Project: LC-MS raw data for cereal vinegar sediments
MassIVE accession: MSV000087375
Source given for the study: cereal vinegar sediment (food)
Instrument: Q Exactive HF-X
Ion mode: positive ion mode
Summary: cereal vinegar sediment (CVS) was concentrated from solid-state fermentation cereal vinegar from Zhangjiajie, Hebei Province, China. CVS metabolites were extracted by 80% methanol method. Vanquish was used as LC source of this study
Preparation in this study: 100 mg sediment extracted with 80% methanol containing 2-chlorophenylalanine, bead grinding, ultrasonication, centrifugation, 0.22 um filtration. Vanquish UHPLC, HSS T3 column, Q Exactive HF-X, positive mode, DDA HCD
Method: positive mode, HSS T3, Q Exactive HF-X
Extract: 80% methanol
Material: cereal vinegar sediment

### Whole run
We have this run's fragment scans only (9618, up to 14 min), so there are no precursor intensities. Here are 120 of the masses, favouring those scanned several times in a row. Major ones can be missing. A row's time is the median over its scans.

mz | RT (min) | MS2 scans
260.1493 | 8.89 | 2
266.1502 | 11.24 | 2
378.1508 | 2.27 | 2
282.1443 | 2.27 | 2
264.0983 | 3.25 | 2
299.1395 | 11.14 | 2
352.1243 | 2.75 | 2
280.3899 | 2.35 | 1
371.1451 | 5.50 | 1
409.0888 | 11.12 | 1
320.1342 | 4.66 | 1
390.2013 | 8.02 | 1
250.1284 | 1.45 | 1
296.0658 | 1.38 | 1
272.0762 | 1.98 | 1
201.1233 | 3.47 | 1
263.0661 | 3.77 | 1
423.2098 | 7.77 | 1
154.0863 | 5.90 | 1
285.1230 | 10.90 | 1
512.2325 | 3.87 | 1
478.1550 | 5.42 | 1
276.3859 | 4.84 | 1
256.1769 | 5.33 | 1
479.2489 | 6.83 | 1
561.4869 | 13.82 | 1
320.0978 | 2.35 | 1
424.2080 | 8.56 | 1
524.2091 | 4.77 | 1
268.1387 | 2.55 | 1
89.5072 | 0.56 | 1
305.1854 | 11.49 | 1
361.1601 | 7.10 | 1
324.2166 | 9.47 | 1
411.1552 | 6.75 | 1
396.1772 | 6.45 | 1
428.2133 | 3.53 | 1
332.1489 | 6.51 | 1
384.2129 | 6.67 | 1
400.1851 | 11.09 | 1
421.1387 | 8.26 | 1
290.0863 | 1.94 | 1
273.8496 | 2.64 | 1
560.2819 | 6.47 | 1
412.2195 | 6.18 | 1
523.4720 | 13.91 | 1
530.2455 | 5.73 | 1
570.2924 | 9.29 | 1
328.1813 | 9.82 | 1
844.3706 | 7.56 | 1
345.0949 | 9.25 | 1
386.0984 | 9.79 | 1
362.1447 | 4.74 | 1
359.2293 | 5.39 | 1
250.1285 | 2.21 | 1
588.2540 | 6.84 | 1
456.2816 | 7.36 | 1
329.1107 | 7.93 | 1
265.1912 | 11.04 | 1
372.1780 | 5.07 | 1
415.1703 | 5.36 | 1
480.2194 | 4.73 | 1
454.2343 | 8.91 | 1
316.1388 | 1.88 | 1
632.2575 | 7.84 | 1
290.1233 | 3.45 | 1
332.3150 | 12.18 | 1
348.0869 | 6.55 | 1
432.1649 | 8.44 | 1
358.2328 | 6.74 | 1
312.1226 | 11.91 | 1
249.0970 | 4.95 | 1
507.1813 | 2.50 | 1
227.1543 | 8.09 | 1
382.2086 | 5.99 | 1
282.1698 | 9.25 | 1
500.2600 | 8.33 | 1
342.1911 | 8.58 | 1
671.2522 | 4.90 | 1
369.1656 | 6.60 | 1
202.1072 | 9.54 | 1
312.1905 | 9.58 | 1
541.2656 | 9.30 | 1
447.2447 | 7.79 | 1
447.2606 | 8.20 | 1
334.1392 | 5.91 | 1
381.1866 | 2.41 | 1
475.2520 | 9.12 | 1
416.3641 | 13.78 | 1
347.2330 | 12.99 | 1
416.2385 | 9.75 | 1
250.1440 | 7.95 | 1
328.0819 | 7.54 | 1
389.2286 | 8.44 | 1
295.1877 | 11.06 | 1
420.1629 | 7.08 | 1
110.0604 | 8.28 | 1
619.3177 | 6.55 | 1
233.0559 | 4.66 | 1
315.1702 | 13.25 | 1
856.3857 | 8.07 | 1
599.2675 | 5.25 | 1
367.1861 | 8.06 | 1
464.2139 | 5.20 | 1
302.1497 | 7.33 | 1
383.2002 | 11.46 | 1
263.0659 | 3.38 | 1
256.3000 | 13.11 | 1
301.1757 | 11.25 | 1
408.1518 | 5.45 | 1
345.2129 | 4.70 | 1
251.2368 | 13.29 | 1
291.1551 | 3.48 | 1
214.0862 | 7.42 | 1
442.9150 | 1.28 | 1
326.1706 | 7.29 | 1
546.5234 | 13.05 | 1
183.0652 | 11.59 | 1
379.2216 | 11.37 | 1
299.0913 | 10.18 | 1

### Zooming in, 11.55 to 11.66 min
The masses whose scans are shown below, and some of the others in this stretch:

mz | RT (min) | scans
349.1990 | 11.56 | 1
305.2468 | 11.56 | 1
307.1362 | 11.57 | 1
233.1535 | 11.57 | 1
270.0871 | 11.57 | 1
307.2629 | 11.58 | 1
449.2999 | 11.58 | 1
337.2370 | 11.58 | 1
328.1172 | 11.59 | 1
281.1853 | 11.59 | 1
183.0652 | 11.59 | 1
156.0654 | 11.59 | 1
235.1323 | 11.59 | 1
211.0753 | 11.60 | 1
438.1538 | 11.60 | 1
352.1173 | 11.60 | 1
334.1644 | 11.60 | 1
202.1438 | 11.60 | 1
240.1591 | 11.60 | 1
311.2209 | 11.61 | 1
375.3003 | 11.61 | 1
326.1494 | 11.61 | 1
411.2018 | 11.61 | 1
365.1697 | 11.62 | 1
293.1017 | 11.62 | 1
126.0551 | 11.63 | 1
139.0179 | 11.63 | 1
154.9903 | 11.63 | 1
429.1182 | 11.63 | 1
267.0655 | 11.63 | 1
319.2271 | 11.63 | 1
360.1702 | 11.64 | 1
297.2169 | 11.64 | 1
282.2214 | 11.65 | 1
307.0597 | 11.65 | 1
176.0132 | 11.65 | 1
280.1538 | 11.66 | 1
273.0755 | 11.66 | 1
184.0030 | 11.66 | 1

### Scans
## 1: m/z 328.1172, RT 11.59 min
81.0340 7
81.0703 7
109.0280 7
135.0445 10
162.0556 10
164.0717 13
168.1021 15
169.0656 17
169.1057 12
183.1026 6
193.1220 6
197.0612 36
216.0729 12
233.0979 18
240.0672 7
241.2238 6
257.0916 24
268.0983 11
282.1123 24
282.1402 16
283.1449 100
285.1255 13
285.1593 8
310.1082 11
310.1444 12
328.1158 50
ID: Neutral losses: H2O to 310.1082, CH2O2 to 282.1123, C2H4O2 to 268.0983. Small ions: 81.0703 C6H9+, 81.0340 C5H5O+.

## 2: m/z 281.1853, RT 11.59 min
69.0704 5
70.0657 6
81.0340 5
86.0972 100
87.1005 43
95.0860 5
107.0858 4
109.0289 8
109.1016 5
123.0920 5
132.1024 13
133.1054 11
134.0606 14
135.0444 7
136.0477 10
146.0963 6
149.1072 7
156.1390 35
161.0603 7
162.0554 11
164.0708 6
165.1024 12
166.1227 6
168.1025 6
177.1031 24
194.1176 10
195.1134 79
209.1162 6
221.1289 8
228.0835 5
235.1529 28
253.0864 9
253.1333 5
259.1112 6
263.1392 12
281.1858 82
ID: Ion formula probably C15H25N2O3+. A better scan would help confirm this. Confidence 0.85.
Peak formulas, by exact mass:
m/z 69.0704 C5H9+
m/z 70.0657 C4H8N+
m/z 81.0340 C5H5O+
m/z 86.0972 C5H12N+ loss of C10H13NO3
m/z 95.0860 C7H11+ loss of C8H14N2O3
m/z 107.0858 C8H11+ loss of C7H14N2O3
m/z 109.0289 C6H5O2+ loss of C9H20N2O
m/z 109.1016 C8H13+ loss of C7H12N2O3
m/z 123.0920 C7H11N2+ loss of C8H14O3
m/z 132.1024 C6H14NO2+ loss of C9H11NO
m/z 134.0606 C8H8NO+ loss of C7H17NO2
m/z 135.0444 C8H7O2+ loss of C7H18N2O
m/z 146.0963 C10H12N+ loss of C5H13NO3
m/z 149.1072 C9H13N2+ loss of C6H12O3
m/z 156.1390 C9H18NO+ loss of C6H7NO2
m/z 164.0708 C9H10NO2+ loss of C6H15NO
m/z 165.1024 C9H13N2O+ loss of C6H12O2
m/z 166.1227 C10H16NO+ loss of C5H9NO2
m/z 168.1025 C9H14NO2+ loss of C6H11NO
m/z 177.1031 C10H13N2O+ loss of C5H12O2
m/z 194.1176 C11H16NO2+ loss of C4H9NO
m/z 195.1134 C10H15N2O2+ loss of C5H10O
m/z 221.1289 C12H17N2O2+ loss of C3H8O
m/z 281.1858 C15H25N2O3+ (precursor)

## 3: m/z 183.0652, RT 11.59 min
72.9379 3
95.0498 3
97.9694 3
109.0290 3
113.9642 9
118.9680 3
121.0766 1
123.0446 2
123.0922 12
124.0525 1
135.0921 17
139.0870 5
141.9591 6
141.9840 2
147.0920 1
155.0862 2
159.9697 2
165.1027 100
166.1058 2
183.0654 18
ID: Composition C9H11O4+; not identified further. Another ion of the same compound would help confirm this.

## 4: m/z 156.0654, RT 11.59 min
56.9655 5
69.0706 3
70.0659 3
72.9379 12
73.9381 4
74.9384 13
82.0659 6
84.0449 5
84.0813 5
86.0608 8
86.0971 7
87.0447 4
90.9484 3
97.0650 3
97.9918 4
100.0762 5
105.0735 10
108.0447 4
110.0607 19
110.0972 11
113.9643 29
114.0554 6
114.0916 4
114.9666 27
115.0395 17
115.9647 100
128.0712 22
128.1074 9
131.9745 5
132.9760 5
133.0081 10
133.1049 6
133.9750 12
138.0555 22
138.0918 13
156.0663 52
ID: Ion formula probably C7H10NO3+. The call may need more than this one scan.

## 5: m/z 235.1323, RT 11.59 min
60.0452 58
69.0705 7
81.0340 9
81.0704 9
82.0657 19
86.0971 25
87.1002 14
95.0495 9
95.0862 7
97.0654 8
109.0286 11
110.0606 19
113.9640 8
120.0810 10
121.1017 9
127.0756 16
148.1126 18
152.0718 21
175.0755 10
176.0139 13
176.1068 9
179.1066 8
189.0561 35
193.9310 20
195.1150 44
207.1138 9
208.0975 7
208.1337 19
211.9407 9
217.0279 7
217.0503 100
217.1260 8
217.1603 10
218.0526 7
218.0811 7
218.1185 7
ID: Small ions: 127.0756 C7H11O2+, 121.1017 C9H13+, 109.0286 C6H5O2+, 97.0654 C6H9O+, 95.0862 C7H11+, 95.0495 C6H7O+, 86.0971 C5H12N+, 82.0657 C5H8N+, 81.0704 C6H9+, 81.0340 C5H5O+, 69.0705 C5H9+, 60.0452 C2H6NO+.

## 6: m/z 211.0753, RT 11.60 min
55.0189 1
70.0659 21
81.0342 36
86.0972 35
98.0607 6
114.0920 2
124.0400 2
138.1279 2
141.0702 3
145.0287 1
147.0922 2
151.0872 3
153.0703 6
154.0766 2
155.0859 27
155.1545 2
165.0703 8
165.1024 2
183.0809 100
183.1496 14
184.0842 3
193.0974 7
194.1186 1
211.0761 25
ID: Neutral losses: CO to 183.0809. Small ions: 155.0859 C12H11+, 86.0972 C5H12N+, 81.0342 C5H5O+, 70.0659 C4H8N+.

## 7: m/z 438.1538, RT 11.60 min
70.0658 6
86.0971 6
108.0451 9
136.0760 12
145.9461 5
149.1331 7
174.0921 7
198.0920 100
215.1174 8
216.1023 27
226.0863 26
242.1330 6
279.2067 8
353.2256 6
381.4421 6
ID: Small ions: 149.1331 C11H17+, 136.0760 C8H10NO+, 108.0451 C6H6NO+, 86.0971 C5H12N+, 70.0658 C4H8N+.

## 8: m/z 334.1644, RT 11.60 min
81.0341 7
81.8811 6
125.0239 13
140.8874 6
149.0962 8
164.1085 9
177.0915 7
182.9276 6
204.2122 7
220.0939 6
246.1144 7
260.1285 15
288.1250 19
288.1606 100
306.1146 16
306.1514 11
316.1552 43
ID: C18H24NO5+; most likely C18H23NO5 as [M+H]+. No structure assigned. Confidence 0.83.
Peak formulas, by exact mass:
m/z 81.0341 C5H5O+
m/z 125.0239 C6H5O3+
m/z 149.0962 C10H13O+ loss of C8H11NO4
m/z 164.1085 C10H14NO+ loss of C8H10O4
m/z 177.0915 C11H13O2+ loss of C7H11NO3
m/z 246.1144 C14H16NO3+ loss of C4H8O2
m/z 260.1285 C15H18NO3+ loss of C3H6O2
m/z 288.1250 C16H18NO4+ loss of C2H6O
m/z 288.1606 C17H22NO3+ loss of CH2O2
m/z 316.1552 C18H22NO4+ loss of H2O

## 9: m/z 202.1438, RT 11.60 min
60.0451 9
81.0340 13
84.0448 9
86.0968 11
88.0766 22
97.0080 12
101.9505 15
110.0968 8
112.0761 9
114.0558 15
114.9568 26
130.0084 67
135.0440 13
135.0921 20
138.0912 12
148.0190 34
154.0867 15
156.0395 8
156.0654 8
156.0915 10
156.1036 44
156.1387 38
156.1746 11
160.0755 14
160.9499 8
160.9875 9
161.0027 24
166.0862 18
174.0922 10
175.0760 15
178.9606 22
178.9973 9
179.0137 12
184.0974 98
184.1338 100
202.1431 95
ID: C10H20NO3+; most likely C10H19NO3 as [M+H]+. No structure assigned.

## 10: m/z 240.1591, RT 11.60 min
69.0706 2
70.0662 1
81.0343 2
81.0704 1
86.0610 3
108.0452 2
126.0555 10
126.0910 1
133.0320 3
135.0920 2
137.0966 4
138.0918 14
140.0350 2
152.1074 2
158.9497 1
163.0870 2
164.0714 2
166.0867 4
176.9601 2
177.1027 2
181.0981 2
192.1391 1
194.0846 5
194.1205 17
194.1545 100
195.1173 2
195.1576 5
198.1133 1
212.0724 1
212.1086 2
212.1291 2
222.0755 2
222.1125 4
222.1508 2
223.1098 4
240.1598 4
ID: C13H22NO3+; most likely C13H21NO3 as [M+H]+. No structure assigned. Confidence 0.85. Likely class: Carboxylic acids and derivatives.
Peak formulas, by exact mass:
m/z 126.0555 C6H8NO2+ loss of C7H14O
m/z 137.0966 C9H13O+ loss of C4H9NO2
m/z 138.0918 C8H12NO+ loss of C5H10O2
m/z 194.1545 C12H20NO+ loss of CH2O2
m/z 240.1598 C13H22NO3+ (precursor)

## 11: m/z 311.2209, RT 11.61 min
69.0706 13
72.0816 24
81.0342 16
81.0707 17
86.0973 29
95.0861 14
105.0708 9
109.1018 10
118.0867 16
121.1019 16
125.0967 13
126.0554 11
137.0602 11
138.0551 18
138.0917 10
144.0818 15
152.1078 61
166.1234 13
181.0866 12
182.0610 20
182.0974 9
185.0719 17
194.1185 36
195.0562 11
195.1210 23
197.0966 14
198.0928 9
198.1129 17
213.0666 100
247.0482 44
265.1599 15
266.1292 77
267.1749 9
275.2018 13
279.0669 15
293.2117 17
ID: Neutral losses: H2O to 293.2117, 2 H2O to 275.2018. Small ions: 144.0818 C10H10N+, 125.0967 C8H13O+, 121.1019 C9H13+, 118.0867 C5H12NO2+, 109.1018 C8H13+, 105.0708 C8H9+, 95.0861 C7H11+, 86.0973 C5H12N+, 81.0707 C6H9+, 81.0342 C5H5O+, 72.0816 C4H10N+, 69.0706 C5H9+.

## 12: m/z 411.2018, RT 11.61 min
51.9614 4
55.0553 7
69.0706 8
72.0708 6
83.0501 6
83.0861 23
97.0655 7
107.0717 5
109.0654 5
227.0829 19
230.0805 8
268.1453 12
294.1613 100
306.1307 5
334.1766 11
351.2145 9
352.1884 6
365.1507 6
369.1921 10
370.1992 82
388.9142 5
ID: Small ions: 109.0654 C7H9O+, 97.0655 C6H9O+, 83.0861 C6H11+, 83.0501 C5H7O+, 69.0706 C5H9+.

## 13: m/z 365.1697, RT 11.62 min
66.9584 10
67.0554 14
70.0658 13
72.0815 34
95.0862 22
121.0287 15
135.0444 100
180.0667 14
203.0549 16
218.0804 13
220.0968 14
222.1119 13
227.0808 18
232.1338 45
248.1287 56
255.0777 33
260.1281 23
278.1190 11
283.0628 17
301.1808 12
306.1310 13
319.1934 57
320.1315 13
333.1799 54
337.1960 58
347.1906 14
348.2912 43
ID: Small ions: 95.0862 C7H11+, 72.0815 C4H10N+, 70.0658 C4H8N+.

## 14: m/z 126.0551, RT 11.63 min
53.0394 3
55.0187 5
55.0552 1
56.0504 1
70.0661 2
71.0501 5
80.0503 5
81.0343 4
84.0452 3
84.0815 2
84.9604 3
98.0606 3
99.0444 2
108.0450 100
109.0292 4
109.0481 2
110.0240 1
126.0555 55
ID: Composition C6H8NO2+; not identified further. Possibly formed in the source. Confidence 1.00.
Peak formulas, by exact mass:
m/z 55.0187 C3H3O+ loss of C3H5NO
m/z 71.0501 C4H7O+ loss of C2HNO
m/z 80.0503 C5H6N+ loss of CH2O2
m/z 81.0343 C5H5O+ loss of CH3NO
m/z 108.0450 C6H6NO+ loss of H2O
m/z 109.0292 C6H5O2+ loss of NH3
m/z 126.0555 C6H8NO2+ (precursor)

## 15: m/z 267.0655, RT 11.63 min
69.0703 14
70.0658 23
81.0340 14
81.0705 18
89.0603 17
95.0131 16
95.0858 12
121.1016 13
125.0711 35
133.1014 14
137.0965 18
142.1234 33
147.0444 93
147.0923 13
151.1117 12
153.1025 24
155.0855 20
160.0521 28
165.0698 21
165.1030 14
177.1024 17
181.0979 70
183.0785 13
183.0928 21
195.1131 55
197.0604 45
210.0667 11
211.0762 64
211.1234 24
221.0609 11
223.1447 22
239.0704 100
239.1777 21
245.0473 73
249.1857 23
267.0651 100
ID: Neutral losses: CH2O2 to 221.0609. Small ions: 147.0923 C9H11N2+, 95.0131 C5H3O2+, 89.0603 C4H9O2+, 81.0705 C6H9+, 81.0340 C5H5O+, 70.0658 C4H8N+, 69.0703 C5H9+.

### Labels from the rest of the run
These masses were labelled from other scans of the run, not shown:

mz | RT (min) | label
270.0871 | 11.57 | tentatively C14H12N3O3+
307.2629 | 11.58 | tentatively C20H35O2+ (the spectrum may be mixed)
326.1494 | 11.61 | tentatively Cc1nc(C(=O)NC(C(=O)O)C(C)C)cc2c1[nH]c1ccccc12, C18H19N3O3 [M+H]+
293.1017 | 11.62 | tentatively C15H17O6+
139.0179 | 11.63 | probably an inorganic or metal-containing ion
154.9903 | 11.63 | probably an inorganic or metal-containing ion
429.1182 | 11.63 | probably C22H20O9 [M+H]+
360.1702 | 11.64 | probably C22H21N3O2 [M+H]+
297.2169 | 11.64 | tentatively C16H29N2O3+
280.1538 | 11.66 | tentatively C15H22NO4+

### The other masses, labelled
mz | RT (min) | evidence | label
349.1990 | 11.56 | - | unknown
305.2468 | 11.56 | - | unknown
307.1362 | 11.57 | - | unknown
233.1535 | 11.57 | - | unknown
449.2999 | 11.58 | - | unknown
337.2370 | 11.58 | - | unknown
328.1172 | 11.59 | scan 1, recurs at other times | unknown (perhaps background, or a peak's tail)
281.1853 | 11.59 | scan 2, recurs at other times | tentatively C15H25N2O3+ (perhaps background, or a peak's tail)
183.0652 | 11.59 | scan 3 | probably C9H11O4+
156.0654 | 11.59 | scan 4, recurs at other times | tentatively C7H10NO3+ (perhaps background, or a peak's tail)
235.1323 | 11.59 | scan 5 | unknown
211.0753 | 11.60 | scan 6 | unknown
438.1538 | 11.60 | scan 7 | unknown
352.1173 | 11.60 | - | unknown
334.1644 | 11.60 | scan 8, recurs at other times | probably C18H23NO5 [M+H]+ (perhaps background, or a peak's tail)
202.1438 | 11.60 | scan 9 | probably C10H19NO3 [M+H]+
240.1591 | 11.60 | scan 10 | probably C13H21NO3 [M+H]+
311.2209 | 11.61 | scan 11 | unknown
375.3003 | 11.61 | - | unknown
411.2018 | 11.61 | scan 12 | unknown
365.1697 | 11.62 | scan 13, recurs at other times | unknown (perhaps background, or a peak's tail)
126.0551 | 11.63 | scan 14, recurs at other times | C6H8NO2+ (perhaps background, or a peak's tail)
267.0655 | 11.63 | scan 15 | unknown
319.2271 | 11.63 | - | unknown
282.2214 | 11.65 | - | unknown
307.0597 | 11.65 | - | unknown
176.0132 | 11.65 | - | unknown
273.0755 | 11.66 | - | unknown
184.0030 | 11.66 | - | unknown